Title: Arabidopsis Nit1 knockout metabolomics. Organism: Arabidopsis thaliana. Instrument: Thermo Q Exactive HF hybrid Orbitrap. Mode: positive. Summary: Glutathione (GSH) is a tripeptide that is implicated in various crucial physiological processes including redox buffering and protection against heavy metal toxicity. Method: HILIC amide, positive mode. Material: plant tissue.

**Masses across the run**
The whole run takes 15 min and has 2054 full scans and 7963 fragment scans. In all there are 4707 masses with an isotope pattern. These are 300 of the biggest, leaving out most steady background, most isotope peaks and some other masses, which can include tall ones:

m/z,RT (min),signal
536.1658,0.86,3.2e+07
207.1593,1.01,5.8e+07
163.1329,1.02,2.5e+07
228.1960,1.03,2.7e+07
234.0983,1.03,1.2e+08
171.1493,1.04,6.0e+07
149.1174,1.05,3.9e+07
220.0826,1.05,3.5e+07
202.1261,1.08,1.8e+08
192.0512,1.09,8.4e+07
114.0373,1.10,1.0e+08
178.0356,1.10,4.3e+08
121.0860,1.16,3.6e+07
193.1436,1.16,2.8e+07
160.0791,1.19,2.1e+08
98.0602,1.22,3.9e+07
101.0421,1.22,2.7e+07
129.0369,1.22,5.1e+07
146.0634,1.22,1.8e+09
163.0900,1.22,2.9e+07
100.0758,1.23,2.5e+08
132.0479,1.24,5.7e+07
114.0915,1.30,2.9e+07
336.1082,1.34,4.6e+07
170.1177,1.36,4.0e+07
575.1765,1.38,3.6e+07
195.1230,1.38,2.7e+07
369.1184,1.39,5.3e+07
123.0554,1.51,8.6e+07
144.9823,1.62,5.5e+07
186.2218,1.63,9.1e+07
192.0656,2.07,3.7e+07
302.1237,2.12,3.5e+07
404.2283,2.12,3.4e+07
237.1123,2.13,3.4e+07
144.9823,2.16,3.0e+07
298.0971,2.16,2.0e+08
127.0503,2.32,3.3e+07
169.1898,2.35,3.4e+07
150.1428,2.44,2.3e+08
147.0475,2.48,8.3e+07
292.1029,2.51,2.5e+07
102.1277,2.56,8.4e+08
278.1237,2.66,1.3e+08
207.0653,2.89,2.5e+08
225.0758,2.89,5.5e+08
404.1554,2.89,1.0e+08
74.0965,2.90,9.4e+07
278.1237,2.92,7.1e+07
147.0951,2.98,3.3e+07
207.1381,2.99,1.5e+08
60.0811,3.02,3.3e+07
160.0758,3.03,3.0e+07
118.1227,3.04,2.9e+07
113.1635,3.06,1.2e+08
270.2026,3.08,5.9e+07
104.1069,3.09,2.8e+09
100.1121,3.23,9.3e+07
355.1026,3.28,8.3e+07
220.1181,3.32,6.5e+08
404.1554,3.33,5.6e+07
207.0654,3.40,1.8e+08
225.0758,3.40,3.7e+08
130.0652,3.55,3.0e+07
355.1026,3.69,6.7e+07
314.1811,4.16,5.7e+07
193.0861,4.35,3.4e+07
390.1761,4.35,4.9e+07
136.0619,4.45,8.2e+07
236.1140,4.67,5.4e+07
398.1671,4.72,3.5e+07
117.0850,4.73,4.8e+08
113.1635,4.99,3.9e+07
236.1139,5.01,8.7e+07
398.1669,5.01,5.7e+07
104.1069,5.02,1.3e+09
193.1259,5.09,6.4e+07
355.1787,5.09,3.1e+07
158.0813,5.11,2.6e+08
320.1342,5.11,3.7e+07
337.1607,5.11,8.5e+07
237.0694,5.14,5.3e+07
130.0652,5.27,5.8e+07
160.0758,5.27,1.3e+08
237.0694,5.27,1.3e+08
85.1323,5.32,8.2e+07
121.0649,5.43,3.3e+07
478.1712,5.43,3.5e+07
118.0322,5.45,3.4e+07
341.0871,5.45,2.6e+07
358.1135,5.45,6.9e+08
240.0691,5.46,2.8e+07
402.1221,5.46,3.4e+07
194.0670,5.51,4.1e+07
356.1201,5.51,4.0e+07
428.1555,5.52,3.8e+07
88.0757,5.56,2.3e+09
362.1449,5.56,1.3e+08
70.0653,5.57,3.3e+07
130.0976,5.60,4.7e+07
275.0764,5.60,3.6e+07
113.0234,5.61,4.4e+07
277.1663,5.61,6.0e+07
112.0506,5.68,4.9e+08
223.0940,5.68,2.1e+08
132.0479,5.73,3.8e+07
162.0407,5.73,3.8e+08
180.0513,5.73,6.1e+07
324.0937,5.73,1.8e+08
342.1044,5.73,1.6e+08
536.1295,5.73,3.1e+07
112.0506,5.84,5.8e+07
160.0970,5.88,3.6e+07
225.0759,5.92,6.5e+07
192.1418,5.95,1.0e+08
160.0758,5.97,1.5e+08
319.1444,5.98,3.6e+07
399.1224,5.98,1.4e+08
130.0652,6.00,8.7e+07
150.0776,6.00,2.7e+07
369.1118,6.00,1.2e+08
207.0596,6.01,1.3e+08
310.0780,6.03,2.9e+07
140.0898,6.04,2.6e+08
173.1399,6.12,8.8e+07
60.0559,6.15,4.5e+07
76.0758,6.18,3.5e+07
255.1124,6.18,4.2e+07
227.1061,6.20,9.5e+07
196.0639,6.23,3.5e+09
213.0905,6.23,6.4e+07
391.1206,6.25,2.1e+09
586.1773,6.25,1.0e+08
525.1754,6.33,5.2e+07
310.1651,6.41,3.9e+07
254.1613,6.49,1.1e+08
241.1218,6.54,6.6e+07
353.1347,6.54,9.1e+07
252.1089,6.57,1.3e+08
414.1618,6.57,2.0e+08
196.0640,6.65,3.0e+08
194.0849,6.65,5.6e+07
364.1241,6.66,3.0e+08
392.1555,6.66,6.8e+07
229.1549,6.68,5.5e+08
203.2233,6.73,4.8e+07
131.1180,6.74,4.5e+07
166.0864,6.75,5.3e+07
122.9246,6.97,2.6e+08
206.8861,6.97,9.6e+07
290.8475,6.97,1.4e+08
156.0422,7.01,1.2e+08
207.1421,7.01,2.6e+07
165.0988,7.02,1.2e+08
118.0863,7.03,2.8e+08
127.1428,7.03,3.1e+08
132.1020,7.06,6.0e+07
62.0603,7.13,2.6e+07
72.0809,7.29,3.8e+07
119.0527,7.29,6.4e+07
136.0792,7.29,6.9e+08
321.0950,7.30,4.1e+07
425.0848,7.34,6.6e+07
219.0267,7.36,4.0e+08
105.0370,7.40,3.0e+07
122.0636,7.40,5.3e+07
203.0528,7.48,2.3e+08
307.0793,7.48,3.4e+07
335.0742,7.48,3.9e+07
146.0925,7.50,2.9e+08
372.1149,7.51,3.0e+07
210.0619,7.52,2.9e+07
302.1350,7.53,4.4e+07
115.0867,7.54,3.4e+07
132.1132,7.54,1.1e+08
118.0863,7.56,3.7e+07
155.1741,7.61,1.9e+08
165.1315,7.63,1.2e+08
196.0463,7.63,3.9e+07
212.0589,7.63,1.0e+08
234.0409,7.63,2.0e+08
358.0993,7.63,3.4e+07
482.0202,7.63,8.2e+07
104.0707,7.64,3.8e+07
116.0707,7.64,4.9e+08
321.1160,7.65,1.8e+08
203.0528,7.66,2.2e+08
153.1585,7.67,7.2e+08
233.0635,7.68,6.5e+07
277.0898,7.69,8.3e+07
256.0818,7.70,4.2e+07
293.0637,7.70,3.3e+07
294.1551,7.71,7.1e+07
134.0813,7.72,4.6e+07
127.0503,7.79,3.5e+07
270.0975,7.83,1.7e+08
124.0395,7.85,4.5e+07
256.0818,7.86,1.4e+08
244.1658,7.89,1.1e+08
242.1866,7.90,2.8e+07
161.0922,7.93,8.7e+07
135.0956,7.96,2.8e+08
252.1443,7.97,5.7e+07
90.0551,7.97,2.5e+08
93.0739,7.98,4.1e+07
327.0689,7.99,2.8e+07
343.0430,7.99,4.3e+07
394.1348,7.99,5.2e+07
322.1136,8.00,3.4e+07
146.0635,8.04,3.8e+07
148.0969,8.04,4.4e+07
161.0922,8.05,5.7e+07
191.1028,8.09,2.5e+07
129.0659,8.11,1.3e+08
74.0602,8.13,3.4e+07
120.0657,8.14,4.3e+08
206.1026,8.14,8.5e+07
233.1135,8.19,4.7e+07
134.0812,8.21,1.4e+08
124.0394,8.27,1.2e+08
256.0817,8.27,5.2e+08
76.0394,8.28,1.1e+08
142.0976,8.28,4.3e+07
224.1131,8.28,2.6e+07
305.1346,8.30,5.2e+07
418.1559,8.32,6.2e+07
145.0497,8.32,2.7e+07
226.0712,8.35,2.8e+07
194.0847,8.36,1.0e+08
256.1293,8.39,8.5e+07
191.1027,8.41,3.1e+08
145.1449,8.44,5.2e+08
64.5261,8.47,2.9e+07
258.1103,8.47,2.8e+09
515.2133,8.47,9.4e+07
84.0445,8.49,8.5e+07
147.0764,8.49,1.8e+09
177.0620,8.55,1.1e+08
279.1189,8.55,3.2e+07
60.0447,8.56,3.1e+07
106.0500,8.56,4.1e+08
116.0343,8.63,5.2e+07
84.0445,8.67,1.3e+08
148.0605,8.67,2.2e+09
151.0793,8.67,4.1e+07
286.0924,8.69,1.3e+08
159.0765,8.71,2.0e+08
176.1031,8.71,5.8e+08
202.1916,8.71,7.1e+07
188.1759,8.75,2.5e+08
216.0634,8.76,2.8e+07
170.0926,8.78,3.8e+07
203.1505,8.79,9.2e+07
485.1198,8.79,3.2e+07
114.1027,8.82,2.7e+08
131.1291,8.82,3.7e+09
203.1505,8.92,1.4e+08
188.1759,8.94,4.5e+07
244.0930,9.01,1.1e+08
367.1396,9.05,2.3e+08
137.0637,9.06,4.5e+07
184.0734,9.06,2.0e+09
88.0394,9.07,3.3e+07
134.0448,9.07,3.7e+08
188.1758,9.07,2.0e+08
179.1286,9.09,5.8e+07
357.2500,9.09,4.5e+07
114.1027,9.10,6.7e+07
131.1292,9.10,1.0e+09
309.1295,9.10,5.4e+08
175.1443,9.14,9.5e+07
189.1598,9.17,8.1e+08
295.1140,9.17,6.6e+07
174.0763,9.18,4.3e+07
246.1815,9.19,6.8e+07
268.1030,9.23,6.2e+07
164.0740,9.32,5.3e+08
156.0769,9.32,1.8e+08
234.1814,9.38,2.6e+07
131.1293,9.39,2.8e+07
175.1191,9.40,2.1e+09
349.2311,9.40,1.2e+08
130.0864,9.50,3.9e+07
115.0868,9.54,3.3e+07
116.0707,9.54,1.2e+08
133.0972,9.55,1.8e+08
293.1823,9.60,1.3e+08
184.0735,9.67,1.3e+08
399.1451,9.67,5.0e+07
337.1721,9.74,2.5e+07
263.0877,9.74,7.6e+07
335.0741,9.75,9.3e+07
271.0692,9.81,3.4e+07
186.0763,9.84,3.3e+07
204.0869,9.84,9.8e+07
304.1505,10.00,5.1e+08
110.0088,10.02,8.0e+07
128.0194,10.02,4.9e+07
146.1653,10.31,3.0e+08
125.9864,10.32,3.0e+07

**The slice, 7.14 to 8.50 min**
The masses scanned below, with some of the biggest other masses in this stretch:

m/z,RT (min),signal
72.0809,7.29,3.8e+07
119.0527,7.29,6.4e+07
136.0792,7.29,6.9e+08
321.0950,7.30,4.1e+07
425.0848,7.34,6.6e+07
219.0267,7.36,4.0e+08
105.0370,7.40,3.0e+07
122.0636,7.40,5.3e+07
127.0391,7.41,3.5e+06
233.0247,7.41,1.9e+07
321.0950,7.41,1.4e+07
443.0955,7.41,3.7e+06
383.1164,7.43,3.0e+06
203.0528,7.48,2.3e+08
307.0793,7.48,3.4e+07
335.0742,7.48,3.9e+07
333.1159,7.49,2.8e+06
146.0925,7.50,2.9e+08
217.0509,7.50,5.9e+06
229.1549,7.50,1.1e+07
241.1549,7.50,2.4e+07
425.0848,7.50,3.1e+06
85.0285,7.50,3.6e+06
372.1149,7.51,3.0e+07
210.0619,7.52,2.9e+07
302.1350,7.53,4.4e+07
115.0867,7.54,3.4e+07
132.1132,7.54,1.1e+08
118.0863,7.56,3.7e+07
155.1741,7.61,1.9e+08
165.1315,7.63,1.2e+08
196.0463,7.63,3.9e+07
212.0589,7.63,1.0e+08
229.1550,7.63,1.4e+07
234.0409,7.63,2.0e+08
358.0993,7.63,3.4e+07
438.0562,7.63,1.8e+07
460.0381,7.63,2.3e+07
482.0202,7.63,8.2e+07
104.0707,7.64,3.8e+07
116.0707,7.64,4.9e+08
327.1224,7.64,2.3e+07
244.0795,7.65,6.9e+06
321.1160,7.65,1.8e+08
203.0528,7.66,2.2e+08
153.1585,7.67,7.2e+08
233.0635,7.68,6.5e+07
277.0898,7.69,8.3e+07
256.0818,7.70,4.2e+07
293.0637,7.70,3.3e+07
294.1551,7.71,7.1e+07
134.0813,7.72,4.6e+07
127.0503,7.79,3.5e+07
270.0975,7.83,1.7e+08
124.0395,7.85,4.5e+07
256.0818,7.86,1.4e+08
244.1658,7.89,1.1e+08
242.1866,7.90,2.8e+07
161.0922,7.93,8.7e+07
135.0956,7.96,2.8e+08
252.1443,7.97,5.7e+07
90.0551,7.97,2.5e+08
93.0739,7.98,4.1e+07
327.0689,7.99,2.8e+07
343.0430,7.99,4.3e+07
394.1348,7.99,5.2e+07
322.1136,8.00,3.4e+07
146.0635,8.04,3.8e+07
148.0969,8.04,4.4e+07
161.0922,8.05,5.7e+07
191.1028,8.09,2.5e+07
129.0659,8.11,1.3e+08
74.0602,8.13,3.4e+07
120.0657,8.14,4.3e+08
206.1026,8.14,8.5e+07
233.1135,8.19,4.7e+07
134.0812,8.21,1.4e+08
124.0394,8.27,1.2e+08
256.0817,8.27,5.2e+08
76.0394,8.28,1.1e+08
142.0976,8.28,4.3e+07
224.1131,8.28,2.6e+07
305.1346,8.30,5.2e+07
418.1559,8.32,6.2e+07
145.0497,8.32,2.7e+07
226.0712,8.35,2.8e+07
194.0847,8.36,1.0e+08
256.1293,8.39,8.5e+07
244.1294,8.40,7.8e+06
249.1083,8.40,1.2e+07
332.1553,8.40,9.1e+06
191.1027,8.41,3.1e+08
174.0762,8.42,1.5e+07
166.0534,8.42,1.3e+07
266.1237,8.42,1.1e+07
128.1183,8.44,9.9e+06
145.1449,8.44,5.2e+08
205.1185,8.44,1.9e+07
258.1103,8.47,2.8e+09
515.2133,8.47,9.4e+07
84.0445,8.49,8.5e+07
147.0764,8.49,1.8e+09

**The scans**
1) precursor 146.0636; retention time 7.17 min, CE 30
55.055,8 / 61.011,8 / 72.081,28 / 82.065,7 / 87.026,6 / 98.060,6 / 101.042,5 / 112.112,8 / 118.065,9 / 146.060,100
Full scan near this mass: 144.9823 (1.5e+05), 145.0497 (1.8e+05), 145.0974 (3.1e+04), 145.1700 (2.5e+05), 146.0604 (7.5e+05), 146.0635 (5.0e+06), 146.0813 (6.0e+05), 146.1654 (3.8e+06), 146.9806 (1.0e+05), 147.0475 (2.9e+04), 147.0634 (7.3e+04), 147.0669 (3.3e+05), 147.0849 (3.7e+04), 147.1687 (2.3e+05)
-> Fragments with one fitting formula: 98.060 C5H8NO+, 82.065 C5H8N+, 72.081 C4H10N+, 55.055 C4H7+. No formula scored well. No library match. The spectrum may be mixed.

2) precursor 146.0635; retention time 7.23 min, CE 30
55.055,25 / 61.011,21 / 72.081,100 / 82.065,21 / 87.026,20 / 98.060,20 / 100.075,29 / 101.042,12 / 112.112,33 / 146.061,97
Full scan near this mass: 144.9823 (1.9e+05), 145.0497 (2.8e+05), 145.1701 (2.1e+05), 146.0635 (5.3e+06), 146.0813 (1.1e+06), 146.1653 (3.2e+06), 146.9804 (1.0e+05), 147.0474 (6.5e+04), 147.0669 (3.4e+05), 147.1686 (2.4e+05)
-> Mass differences fit CH3NO to 101.042, CH4S to 98.060. Fragments with one fitting formula: 100.075 C5H10NO+, 98.060 C5H8NO+, 82.065 C5H8N+, 72.081 C4H10N+, 55.055 C4H7+. No formula scored well. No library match.

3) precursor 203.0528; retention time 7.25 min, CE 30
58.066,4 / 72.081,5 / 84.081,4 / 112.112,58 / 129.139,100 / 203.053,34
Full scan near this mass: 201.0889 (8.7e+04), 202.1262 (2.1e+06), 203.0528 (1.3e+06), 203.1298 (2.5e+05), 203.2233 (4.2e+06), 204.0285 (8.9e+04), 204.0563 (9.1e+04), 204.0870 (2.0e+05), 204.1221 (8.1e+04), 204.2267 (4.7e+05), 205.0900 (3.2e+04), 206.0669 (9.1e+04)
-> No formula scored well. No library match. The spectrum may be mixed.

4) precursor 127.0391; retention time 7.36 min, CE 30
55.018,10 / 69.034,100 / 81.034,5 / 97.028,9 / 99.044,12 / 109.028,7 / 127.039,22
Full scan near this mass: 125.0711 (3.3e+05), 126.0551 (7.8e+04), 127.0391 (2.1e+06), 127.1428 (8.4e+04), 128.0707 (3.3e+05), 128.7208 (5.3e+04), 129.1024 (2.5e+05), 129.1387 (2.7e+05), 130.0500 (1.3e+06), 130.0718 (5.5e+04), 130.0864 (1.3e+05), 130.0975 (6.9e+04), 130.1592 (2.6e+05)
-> Composition C6H7O3+; not identified further. May be an in-source fragment.
Peaks: 55.018 C3H3O+; 69.034 C4H5O+; 81.034 C5H5O+; 97.028 C5H5O2+; 99.044 C5H7O2+; 109.028 C6H5O2+; 127.039 C6H7O3+ (precursor)

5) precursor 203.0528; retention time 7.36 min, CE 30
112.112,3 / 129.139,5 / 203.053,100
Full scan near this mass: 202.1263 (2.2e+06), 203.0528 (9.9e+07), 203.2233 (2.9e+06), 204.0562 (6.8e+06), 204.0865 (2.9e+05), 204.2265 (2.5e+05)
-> Ion formula probably C6H12NaO6+. This scan alone may not settle the call.

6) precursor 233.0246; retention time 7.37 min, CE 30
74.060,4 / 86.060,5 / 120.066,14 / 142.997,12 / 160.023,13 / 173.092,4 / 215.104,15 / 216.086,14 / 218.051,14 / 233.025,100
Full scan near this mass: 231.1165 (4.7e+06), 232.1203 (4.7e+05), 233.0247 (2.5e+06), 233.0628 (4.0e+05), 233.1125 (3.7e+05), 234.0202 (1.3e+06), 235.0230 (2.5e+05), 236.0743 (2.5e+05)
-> Fragments with one fitting formula: 86.060 C4H8NO+, 74.060 C3H8NO+. No formula scored well. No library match.

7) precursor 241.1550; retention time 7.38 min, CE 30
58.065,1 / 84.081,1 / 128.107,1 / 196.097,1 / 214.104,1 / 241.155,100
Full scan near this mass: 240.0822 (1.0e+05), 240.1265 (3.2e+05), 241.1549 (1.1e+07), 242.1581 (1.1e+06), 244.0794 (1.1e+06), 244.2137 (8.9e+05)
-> Composition C12H21N2O3+; not identified further.
Peaks: 58.065 C3H8N+; 84.081 C5H10N+; 128.107 C7H14NO+; 196.097 C10H14NO3+; 241.155 C12H21N2O3+ (precursor)

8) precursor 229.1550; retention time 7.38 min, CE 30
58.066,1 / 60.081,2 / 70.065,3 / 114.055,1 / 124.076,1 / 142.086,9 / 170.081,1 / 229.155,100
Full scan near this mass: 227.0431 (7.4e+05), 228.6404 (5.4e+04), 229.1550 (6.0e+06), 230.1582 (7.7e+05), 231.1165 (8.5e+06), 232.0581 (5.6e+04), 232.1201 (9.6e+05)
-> [M]+ of C11H21N2O3, probably Tmap, CC(C(=O)N1CCCC1C(=O)[O-])[N+](C)(C)C. Class: Carboxylic acids and derivatives.
Peaks: 58.066 C3H8N+; 60.081 C3H10N+ protonated trimethylamine; 70.065 C4H8N+ pyrrolinium (proline/pyrrolidine immonium); 114.055 C5H8NO2+; 124.076 C7H10NO+; 142.086 C7H12NO2+; 170.081 C8H12NO3+; 229.155 C11H21N2O3+ (precursor)
Possible structures for C11H20N2O3 [M]+ (probability): Tmap, CC(C(=O)N1CCCC1C(=O)[O-])[N+](C)(C)C: 71%; not listed: 29%

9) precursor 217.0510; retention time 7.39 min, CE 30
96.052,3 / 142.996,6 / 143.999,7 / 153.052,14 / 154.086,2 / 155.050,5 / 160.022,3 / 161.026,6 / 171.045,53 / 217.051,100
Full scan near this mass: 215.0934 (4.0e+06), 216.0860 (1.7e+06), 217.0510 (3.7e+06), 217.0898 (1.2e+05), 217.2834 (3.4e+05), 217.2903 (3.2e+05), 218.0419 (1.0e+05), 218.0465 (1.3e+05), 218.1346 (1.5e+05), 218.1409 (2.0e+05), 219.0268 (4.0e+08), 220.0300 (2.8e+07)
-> Ion formula probably C7H14NaO4S+.
Peaks: 153.052 C6H10NaO3+; 155.050 C6H12NaOS+; 161.026 C6H9O3S+; 171.045 C6H12NaO2S+; 217.051 C7H14NaO4S+ (precursor)

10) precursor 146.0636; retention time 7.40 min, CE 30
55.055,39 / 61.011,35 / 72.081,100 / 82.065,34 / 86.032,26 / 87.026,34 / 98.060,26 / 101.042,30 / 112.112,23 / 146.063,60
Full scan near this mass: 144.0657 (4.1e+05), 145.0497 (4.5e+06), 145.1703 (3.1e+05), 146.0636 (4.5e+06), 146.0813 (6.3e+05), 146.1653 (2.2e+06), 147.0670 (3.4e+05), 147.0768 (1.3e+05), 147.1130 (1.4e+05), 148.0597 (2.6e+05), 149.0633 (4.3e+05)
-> Composition C6H12NOS+; not identified further. Class: Sulfoxides.
Peaks: 55.055 C4H7+; 61.011 C2H5S+; 72.081 C4H10N+; 82.065 C5H8N+; 87.026 C4H7S+; 98.060 C5H8NO+; 101.042 C5H9S+; 146.063 C6H12NOS+ (precursor)

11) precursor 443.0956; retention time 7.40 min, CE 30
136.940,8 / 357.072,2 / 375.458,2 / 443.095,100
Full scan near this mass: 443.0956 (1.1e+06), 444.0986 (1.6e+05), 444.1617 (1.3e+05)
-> Composition C17H24KO11+; not identified further. This ion alone may not settle the call.

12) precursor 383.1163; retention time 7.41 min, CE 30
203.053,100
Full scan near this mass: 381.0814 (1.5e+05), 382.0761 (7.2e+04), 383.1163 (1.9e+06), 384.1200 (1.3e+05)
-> Ion formula probably C12H24NaO12+. This scan alone may not settle the call.
Peaks: 203.053 C6H12NaO6+

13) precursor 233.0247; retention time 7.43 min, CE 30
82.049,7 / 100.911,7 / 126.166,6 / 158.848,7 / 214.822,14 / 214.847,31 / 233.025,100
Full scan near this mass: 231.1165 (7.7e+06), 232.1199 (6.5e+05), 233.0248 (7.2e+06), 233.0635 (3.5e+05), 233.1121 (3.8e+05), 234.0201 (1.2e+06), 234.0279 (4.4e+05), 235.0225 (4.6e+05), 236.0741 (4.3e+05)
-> Likely inorganic or metal-containing ion.

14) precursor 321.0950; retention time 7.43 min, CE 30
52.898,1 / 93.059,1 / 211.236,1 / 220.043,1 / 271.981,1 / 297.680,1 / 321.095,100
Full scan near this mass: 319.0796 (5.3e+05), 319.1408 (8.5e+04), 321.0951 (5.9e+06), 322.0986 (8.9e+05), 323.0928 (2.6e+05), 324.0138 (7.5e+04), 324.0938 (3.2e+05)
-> Ion formula probably C11H22KO8+. This ion alone may not settle the call.

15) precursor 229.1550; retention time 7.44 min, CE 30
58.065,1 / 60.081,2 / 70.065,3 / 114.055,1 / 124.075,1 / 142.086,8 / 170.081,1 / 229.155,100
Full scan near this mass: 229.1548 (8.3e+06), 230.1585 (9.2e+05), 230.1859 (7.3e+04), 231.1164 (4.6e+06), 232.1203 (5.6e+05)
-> [M]+ of C11H21N2O3, probably Tmap, CC(C(=O)N1CCCC1C(=O)[O-])[N+](C)(C)C.
Peaks: 58.065 C3H8N+; 60.081 C3H10N+ protonated trimethylamine; 70.065 C4H8N+ pyrrolinium (proline/pyrrolidine immonium); 114.055 C5H8NO2+; 124.075 C7H10NO+; 142.086 C7H12NO2+; 170.081 C8H12NO3+; 229.155 C11H21N2O3+ (precursor)
Possible structures for C11H20N2O3 [M]+ (probability): Tmap, CC(C(=O)N1CCCC1C(=O)[O-])[N+](C)(C)C: 71%; not listed: 29%

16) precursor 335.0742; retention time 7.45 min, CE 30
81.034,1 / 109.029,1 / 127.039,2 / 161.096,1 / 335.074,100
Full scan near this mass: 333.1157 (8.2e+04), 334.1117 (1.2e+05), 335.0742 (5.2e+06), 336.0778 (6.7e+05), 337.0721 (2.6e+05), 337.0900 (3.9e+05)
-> C11H20KO9+; most likely C11H20O9 as [M+K]+. No structure assigned. This ion alone may not settle the call.
Peaks: 81.034 C5H5O+; 109.029 C6H5O2+; 127.039 C6H7O3+; 335.074 C11H20KO9+ (precursor)

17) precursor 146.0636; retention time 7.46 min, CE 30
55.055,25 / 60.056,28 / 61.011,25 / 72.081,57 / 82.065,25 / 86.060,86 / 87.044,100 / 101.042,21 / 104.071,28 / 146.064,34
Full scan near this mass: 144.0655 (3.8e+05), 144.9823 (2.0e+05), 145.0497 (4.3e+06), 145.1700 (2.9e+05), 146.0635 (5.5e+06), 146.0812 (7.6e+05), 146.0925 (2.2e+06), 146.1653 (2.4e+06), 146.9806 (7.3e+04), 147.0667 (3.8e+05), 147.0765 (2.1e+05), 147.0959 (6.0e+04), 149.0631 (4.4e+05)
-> Ion formula probably C6H12NOS+. The spectrum may be mixed.
Peaks: 55.055 C4H7+; 61.011 C2H5S+; 72.081 C4H10N+; 82.065 C5H8N+; 86.060 C4H8NO+; 101.042 C5H9S+; 146.064 C6H12NOS+ (precursor)

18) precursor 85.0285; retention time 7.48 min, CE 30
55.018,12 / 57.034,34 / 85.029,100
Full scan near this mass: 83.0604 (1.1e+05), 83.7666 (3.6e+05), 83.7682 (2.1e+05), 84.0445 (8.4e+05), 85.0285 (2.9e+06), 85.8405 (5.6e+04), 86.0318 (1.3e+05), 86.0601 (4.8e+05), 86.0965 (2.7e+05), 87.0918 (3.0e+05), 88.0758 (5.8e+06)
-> C4H5O2+; most likely C4H4O2 as [M+H]+. No structure assigned.
Peaks: 55.018 C3H3O+; 57.034 C3H5O+; 85.029 C4H5O2+ (precursor)
Possible structures for C4H4O2 [M+H]+ (probability): 2(5H)-Furanone, O=C1C=CCO1: 41%; 2H-oxete-2-carbaldehyde, O=CC1C=CO1: 6%; 3-methylideneoxirane-2-carbaldehyde, C=C1OC1C=O: 4%; not listed: 49%

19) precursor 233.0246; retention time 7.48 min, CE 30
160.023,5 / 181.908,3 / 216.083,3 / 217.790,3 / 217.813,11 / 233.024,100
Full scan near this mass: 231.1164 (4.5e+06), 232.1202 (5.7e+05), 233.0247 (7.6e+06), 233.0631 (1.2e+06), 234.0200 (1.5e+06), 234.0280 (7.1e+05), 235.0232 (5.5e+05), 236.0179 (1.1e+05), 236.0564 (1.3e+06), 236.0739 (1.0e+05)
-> Likely inorganic or metal-containing ion.

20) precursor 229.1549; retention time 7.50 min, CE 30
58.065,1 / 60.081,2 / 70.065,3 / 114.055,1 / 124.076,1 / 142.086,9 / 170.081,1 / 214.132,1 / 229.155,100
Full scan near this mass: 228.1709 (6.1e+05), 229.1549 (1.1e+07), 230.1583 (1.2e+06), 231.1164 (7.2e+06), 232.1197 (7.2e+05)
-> [M]+ of C11H21N2O3, probably Tmap, CC(C(=O)N1CCCC1C(=O)[O-])[N+](C)(C)C. Class: Carboxylic acids and derivatives.
Peaks: 58.065 C3H8N+; 60.081 C3H10N+ protonated trimethylamine; 70.065 C4H8N+ pyrrolinium (proline/pyrrolidine immonium); 114.055 C5H8NO2+; 124.076 C7H10NO+; 142.086 C7H12NO2+; 170.081 C8H12NO3+; 229.155 C11H21N2O3+ (precursor)
Possible structures for C11H20N2O3 [M]+ (probability): Tmap, CC(C(=O)N1CCCC1C(=O)[O-])[N+](C)(C)C: 71%; not listed: 29%

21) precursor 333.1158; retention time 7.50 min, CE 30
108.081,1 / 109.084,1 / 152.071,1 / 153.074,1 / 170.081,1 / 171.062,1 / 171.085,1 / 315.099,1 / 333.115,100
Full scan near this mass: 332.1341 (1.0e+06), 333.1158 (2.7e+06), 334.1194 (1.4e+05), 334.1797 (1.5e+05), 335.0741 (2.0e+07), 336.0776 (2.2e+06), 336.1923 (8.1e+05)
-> Ion formula probably C12H22NaO9+. This scan alone may not settle the call.

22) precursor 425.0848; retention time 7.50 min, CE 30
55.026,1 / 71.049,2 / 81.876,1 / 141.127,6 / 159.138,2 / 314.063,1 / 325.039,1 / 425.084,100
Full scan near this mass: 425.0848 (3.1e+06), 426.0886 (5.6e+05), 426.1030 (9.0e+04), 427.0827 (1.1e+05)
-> Tentatively Sinapic acid O-glucoside, COc1cc(C=CC(=O)O)cc(OC)c1OC1OC(CO)C(O)C(O)C1O or a related isomer (C17H22O10, [M+K]+). Class: Organooxygen compounds. This ion alone may not settle the call.
Peaks: 71.049 C4H7O+; 141.127 C9H17O+; 159.138 C9H19O2+; 314.063 C13H14O9+•; 425.084 C17H22KO10+ (precursor)

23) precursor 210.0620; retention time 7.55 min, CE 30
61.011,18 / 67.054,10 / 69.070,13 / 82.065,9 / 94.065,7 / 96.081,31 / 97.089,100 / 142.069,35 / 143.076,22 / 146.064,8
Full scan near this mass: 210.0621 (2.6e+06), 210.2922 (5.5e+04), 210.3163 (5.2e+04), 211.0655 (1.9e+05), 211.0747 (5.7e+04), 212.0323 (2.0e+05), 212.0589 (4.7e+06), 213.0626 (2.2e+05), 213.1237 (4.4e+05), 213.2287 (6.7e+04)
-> Ranked ion formulas (unconfirmed): C7H16NO2S2+, score 0.86. If right, neutral C7H15NO2S2, [M+H]+. Assuming C7H16NO2S2+: fragments: 146.064 C6H12NOS+, 142.069 C7H12NS+, 96.081 C6H10N+, 94.065 C6H8N+, 82.065 C5H8N+, 69.070 C5H9+, 67.054 C5H7+, 61.011 C2H5S+. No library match.

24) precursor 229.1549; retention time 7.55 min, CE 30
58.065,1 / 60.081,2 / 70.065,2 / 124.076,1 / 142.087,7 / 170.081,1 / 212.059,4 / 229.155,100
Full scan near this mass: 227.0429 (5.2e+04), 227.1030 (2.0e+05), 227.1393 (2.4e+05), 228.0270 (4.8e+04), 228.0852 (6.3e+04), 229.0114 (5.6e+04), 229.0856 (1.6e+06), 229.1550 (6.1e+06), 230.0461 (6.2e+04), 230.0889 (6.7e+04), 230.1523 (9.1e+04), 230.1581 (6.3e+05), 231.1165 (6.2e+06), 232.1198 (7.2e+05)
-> [M]+ of C11H21N2O3; best candidate, uncertain: Tmap, CC(C(=O)N1CCCC1C(=O)[O-])[N+](C)(C)C. Class: Carboxylic acids and derivatives.
Peaks: 58.065 C3H8N+; 60.081 C3H10N+; 70.065 C4H8N+; 124.076 C7H10NO+; 142.087 C7H12NO2+; 170.081 C8H12NO3+; 229.155 C11H21N2O3+ (precursor)
Possible structures for C11H20N2O3 [M]+ (probability): Tmap, CC(C(=O)N1CCCC1C(=O)[O-])[N+](C)(C)C: 68%; not listed: 32%

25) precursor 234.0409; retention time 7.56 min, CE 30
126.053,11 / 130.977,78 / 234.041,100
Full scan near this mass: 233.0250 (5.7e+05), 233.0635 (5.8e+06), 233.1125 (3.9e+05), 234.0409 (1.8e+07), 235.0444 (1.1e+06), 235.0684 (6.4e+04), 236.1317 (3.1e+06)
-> Ion formula probably C6H13NNaO5S+.
Peaks: 126.053 C4H9NNaO2+; 130.977 C2H4NaO3S+; 234.041 C6H13NNaO5S+ (precursor)
Possible structures for C6H13NO5S [M+Na]+ (probability): C[N+](C)(CCS(=O)(=O)O)CC(=O)[O-] (in silico): 15%; not listed: 85%

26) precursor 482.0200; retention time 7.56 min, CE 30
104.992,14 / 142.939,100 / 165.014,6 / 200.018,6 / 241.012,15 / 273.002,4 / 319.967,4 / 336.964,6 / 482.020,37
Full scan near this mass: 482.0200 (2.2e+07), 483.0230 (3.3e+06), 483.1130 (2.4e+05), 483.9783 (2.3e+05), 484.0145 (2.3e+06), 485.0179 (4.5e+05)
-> No formula scored well. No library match.

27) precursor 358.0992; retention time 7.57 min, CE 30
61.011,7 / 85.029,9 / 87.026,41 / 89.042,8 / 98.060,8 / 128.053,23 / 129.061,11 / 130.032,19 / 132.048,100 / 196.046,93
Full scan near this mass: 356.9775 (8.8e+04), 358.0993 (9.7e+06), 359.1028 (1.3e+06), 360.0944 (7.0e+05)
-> Tentatively CS(=O)CCCCC(=NO)SC1OC(CO)C(O)C(O)C1O or a related isomer (C12H23NO7S2, [M+H]+).
Peaks: 61.011 C2H5S+; 85.029 C4H5O2+; 87.026 C4H7S+; 89.042 C4H9S+; 98.060 C5H8NO+; 128.053 C6H10NS+; 130.032 C5H8NOS+; 132.048 C5H10NOS+; 196.046 C6H14NO2S2+
Possible structures for C12H23NO7S2 [M+H]+ (probability): CS(=O)CCCCC(=NO)SC1OC(CO)C(O)C(O)C1O: 40%; not listed: 60%

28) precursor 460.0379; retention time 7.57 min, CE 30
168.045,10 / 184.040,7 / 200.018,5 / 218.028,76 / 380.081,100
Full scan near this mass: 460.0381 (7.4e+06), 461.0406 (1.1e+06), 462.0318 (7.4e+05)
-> [M+Na]+ of C12H23NO10S3, probably Glucoraphanin, C[S+]([O-])CCCCC(=NOS(=O)(=O)O)SC1OC(CO)C(O)C(O)C1O.
Peaks: 200.018 C6H11NNaOS2+; 380.081 C12H23NNaO7S2+
Possible structures for C12H23NO10S3 [M+Na]+ (probability): Glucoraphanin, C[S+]([O-])CCCCC(=NOS(=O)(=O)O)SC1OC(CO)C(O)C(O)C1O: 82%; not listed: 18%

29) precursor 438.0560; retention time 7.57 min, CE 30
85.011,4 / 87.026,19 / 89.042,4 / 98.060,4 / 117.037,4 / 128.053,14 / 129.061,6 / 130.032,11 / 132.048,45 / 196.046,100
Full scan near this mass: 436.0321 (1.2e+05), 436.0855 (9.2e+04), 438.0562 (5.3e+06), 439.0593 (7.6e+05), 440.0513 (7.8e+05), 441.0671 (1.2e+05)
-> Comes out with scan 28, and the two masses fit one molecule, C12H23NO10S3, as [M+Na]+ there and [M+H]+ here. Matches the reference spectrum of Glucoraphanin. Formula C12H23NO10S3, ion [M+H]+, structure CS(=O)CCCCC(=NOS(=O)(=O)O)SC1OC(CO)C(O)C(O)C1O. Compound class: Organooxygen compounds.
Peaks: 85.011 C4H5S+; 87.026 C4H7S+; 89.042 C4H9S+; 98.060 C5H8NO+; 117.037 C5H9OS+; 128.053 C6H10NS+; 130.032 C5H8NOS+; 132.048 C5H10NOS+

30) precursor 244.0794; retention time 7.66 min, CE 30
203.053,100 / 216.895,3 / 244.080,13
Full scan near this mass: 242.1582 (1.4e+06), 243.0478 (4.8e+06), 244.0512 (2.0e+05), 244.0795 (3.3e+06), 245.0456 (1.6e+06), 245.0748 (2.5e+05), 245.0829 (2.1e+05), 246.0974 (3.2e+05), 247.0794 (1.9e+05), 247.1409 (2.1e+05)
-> Ion formula probably C8H15NNaO6+.
Peaks: 203.053 C6H12NaO6+; 244.080 C8H15NNaO6+ (precursor)

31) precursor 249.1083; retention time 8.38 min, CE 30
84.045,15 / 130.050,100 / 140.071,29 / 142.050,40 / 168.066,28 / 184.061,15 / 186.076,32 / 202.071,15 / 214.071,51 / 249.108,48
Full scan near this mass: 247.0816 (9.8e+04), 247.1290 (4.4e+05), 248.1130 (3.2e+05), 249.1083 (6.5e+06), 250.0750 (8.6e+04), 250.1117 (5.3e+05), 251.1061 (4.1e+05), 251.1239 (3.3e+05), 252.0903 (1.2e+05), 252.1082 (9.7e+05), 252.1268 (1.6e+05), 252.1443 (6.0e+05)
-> C9H17N2O6+; most likely C9H16N2O6 as [M+H]+. No structure assigned. Class: Carboxylic acids and derivatives.
Peaks: 84.045 C4H6NO+; 130.050 C5H8NO3+; 140.071 C7H10NO2+; 142.050 C6H8NO3+; 168.066 C8H10NO3+; 184.061 C8H10NO4+; 186.076 C8H12NO4+; 202.071 C8H12NO5+; 214.071 C9H12NO5+; 249.108 C9H17N2O6+ (precursor)

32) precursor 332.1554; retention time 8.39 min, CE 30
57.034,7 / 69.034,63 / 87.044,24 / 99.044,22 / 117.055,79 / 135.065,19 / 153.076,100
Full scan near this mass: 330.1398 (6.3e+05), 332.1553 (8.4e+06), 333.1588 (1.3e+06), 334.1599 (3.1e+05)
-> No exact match. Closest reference: maltitol, OCC(O)C(O)C(OC1OC(CO)C(O)C(O)C1O)C(O)CO ([M+NH4]+ 362.1657), shifted by -30.0106 (-CH2O). 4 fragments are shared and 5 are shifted. So [M+NH4]+ of C11H22O10. The scaffold is a hypothesis.
Peaks: 57.034 C3H5O+; 69.034 C4H5O+; 87.044 C4H7O2+; 99.044 C5H7O2+; 117.055 C5H9O3+; 135.065 C5H11O4+; 153.076 C5H13O5+

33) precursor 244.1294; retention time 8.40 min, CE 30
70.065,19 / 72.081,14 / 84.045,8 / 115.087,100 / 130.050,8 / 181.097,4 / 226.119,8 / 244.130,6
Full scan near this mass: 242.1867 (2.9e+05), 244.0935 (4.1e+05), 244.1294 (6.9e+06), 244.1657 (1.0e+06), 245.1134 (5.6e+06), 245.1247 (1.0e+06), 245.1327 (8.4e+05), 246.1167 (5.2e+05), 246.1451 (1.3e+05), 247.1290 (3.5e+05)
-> C10H18N3O4+; most likely C10H17N3O4 as [M+H]+. No structure assigned. Class: Carboxylic acids and derivatives.
Peaks: 70.065 C4H8N+; 72.081 C4H10N+; 84.045 C4H6NO+; 115.087 C5H11N2O+; 130.050 C5H8NO3+; 226.119 C10H16N3O3+; 244.130 C10H18N3O4+ (precursor)
Possible structures (probability): NC(CCC(=O)NC1CCCNC1=O)C(=O)O as [M+H]+ (in silico): 14%; Prolyl-Gamma-glutamate, NC(CCC(=O)NC(=O)C1CCCN1)C(=O)O as [M+H]+: 8%; N5-((S)-4-Amino-1-carboxybutyl)-glutamine, NCCCC(NC(=O)CCC(N)C(=O)O)C(=O)O as [M+H-H2O]+: 3%; not listed: 75%

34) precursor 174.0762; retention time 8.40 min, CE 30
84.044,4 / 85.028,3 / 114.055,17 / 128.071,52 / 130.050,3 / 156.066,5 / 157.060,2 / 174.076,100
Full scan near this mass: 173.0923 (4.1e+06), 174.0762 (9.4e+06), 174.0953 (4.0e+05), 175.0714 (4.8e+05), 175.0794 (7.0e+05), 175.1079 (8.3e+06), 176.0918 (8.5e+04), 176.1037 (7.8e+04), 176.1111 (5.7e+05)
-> Composition C7H12NO4+; not identified further.
Peaks: 84.044 C4H6NO+; 85.028 C4H5O2+; 114.055 C5H8NO2+; 128.071 C6H10NO2+; 130.050 C5H8NO3+; 156.066 C7H10NO3+; 174.076 C7H12NO4+ (precursor)

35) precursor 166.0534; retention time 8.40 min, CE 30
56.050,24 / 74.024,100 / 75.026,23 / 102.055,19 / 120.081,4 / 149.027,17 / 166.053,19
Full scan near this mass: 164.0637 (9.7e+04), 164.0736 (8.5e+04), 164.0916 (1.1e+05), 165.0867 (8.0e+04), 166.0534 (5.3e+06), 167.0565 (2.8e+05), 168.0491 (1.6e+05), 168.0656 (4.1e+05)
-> Methionine sulfoxide, C5H11NO3S, [M+H]+, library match (level 2). SMILES CS(=O)CCC(N)C(=O)O.
Peaks: 56.050 C3H6N+; 74.024 C2H4NO2+; 102.055 C4H8NO2+ (*CCC(N)C(=O)O); 149.027 C5H9O3S+; 166.053 C5H12NO3S+ (precursor)

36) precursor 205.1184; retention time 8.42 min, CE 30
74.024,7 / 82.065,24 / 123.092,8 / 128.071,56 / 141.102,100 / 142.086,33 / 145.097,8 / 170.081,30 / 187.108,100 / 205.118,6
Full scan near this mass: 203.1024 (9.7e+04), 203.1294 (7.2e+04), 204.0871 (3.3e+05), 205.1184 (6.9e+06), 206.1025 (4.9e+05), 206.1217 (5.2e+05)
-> C8H17N2O4+; most likely C8H16N2O4 as [M+H]+. No structure assigned. Class: Carboxylic acids and derivatives.
Peaks: 74.024 C2H4NO2+; 82.065 C5H8N+; 123.092 C7H11N2+; 128.071 C6H10NO2+; 141.102 C7H13N2O+; 142.086 C7H12NO2+; 145.097 C6H13N2O2+; 170.081 C8H12NO3+; 187.108 C8H15N2O3+; 205.118 C8H17N2O4+ (precursor)
Possible structures for C8H16N2O4 [M+H]+ (probability): N6-Acetyl-5S-hydroxy-lysine, CC(=O)NCC(O)CCC(N)C(=O)O: 33%; not listed: 67%

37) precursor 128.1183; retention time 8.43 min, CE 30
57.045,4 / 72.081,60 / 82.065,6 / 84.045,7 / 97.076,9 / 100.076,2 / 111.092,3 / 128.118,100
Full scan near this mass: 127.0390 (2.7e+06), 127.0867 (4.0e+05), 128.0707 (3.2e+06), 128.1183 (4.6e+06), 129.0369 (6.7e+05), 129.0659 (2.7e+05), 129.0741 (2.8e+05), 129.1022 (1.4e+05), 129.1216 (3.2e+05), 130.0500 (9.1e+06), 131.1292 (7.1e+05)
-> C6H14N3+; most likely C6H13N3 as [M+H]+. No structure assigned.
Peaks: 57.045 C2H5N2+; 72.081 C4H10N+; 82.065 C5H8N+; 97.076 C5H9N2+; 111.092 C6H11N2+; 128.118 C6H14N3+ (precursor)

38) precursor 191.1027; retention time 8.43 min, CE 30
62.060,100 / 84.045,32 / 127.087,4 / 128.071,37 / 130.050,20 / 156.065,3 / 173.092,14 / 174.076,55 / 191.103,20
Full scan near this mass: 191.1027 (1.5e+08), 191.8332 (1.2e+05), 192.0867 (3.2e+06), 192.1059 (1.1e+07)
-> Composition C7H15N2O4+; not identified further. Class: Carboxylic acids and derivatives.
Peaks: 62.060 C2H8NO+; 84.045 C4H6NO+; 127.087 C6H11N2O+; 128.071 C6H10NO2+; 130.050 C5H8NO3+; 173.092 C7H13N2O3+; 174.076 C7H12NO4+; 191.103 C7H15N2O4+ (precursor)

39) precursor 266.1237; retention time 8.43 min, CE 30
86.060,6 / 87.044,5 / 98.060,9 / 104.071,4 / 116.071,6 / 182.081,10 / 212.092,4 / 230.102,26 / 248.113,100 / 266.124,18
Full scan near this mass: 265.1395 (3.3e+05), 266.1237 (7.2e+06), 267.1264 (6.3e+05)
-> Level 3: related to the [M+H]+ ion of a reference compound, O=CC(NCC(O)CO)C(O)C(O)C(O)CO, with +C (+12.0000 Da). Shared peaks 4, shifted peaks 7. That gives C10H19NO7 ([M+H]+). The scaffold is a hypothesis.
Peaks: 86.060 C4H8NO+; 98.060 C5H8NO+; 104.071 C4H10NO2+; 116.071 C5H10NO2+; 182.081 C9H12NO3+; 212.092 C10H14NO4+; 230.102 C10H16NO5+; 248.113 C10H18NO6+; 266.124 C10H20NO7+ (precursor)

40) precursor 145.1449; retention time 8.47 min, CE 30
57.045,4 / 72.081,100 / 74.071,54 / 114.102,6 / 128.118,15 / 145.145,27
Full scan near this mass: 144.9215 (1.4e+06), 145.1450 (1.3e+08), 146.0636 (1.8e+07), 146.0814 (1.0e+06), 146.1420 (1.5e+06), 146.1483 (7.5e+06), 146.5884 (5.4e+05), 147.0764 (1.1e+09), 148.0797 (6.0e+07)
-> Appears at about the same time as scan 37, and the two masses fit one molecule, C6H13N3, as [M+H]+ there and [M+NH4]+ here. So this ion is probably C6H17N4+.
Peaks: 57.045 C2H5N2+; 72.081 C4H10N+; 114.102 C5H12N3+; 128.118 C6H14N3+; 145.145 C6H17N4+ (precursor)

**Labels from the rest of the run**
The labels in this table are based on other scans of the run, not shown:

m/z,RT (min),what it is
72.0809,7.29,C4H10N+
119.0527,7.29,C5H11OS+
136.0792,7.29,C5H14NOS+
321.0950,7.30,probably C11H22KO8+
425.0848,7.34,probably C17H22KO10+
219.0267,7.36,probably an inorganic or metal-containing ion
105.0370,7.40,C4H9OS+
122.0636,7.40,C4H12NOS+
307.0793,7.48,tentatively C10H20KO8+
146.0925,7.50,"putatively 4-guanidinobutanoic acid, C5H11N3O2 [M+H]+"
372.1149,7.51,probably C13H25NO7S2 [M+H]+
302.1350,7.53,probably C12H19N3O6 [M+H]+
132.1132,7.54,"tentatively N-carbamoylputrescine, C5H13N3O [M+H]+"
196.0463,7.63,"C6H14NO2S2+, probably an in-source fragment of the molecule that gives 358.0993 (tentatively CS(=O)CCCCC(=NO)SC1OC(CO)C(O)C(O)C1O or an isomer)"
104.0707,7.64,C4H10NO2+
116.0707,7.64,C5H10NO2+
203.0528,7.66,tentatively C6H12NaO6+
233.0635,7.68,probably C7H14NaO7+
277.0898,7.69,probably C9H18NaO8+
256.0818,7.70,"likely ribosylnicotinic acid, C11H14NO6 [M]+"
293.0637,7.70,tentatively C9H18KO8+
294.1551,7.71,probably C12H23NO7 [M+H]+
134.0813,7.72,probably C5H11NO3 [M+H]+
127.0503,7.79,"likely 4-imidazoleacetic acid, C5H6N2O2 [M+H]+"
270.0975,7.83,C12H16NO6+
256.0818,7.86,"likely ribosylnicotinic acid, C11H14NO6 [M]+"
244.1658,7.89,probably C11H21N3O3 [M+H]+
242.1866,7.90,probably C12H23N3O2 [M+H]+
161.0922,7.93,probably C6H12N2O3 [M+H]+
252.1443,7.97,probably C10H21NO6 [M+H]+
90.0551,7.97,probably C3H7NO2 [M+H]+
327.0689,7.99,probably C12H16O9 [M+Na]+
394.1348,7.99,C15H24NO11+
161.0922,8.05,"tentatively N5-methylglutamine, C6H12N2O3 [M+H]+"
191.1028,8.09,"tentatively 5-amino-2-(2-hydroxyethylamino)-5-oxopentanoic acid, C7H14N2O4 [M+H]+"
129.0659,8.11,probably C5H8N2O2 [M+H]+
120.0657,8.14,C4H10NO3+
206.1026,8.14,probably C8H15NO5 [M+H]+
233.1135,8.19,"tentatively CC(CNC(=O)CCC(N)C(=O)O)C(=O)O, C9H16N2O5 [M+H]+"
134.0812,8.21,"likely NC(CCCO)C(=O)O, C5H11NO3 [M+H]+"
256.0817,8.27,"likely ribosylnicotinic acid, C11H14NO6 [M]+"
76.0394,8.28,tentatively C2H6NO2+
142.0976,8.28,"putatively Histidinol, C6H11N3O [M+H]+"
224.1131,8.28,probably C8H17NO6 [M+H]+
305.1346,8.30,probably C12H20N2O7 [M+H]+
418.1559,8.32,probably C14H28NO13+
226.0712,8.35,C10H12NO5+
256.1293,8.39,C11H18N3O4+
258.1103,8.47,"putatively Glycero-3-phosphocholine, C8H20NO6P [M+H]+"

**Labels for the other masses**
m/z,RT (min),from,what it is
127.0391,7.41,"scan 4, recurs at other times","C6H7O3+ (perhaps background, or a peak's tail)"
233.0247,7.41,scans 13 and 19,probably an inorganic or metal-containing ion
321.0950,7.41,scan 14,tentatively C11H22KO8+
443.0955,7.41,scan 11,probably C17H24KO11+
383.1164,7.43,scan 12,tentatively C12H24NaO12+
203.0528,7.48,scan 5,tentatively C6H12NaO6+
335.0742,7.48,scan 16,probably C11H20O9 [M+K]+
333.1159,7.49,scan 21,tentatively C12H22NaO9+
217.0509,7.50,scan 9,tentatively C7H14NaO4S+
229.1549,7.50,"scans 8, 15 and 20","likely Tmap, C11H21N2O3 [M]+"
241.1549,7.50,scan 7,C12H21N2O3+
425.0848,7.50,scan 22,"tentatively Sinapic acid O-glucoside or an isomer, C17H22O10 [M+K]+"
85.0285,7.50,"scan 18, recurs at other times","probably C4H4O2 [M+H]+ (perhaps background, or a peak's tail)"
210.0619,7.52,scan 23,unknown
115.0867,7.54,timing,probably [M+H-NH3]+ of the molecule that gives 132.1132 (tentatively N-carbamoylputrescine)
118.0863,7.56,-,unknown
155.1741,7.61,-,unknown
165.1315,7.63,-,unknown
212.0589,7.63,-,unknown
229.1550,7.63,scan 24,"tentatively Tmap, C11H21N2O3 [M]+"
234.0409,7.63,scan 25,tentatively C6H13NNaO5S+
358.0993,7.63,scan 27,"tentatively CS(=O)CCCCC(=NO)SC1OC(CO)C(O)C(O)C1O or an isomer, C12H23NO7S2 [M+H]+"
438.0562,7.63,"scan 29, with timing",probably [M+H]+ of the molecule that gives 460.0381 (likely Glucoraphanin)
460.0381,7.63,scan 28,"likely Glucoraphanin, C12H23NO10S3 [M+Na]+"
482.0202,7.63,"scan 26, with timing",probably [M+2Na-H]+ of the molecule that gives 460.0381 (likely Glucoraphanin)
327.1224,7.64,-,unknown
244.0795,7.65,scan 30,tentatively C8H15NNaO6+
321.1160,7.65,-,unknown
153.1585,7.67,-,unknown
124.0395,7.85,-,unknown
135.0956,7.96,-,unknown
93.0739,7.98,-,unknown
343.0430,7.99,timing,probably [M+K]+ of the molecule that gives 327.0689 (C12H16O9)
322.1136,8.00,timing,probably [M+NH4]+ of the molecule that gives 327.0689 (C12H16O9)
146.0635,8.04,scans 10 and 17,C6H12NOS+
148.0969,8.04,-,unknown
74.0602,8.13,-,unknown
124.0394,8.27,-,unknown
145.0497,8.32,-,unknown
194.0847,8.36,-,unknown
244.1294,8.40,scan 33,probably C10H17N3O4 [M+H]+
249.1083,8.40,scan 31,probably C9H16N2O6 [M+H]+
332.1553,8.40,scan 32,probably C11H22O10 [M+NH4]+
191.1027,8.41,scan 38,C7H15N2O4+
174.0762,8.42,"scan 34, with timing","C7H12NO4+, probably an in-source fragment of the molecule that gives 191.1027 (C7H15N2O4+)"
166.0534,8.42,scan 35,"putatively Methionine sulfoxide, C5H11NO3S [M+H]+"
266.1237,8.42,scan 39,probably C10H19NO7 [M+H]+
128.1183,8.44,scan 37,probably C6H13N3 [M+H]+
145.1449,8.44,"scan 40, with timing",probably [M+NH4]+ of the molecule that gives 128.1183 (C6H13N3)
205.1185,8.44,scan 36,probably C8H16N2O4 [M+H]+
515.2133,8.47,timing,probably [2M+H]+ of the molecule that gives 258.1103 (putatively Glycero-3-phosphocholine)
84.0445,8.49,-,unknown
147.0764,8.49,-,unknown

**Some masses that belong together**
- At 7.54 min, 2 masses probably come from one molecule, tentatively N-carbamoylputrescine (C5H13N3O): 132.1132 [M+H]+ and 115.0867 [M+H-NH3]+.
- At 7.63 min, 3 masses probably come from one molecule, likely Glucoraphanin (C12H23NO10S3): 460.0381 [M+Na]+, 438.0562 [M+H]+ and 482.0202 [M+2Na-H]+.
- At 7.63 min, 2 masses probably come from one molecule, tentatively CS(=O)CCCCC(=NO)SC1OC(CO)C(O)C(O)C1O or an isomer (C12H23NO7S2): 358.0993 [M+H]+ and 196.0463 fragment.
- At 7.99 min, 3 masses probably come from one molecule, C12H16O9: 327.0689 [M+Na]+, 322.1136 [M+NH4]+ and 343.0430 [M+K]+.
- At 8.44 min, 2 masses probably come from one molecule, C6H13N3: 128.1183 [M+H]+ and 145.1449 [M+NH4]+.
- At 8.47 min, 2 masses probably come from one molecule, putatively Glycero-3-phosphocholine (C8H20NO6P): 258.1103 [M+H]+ and 515.2133 [2M+H]+.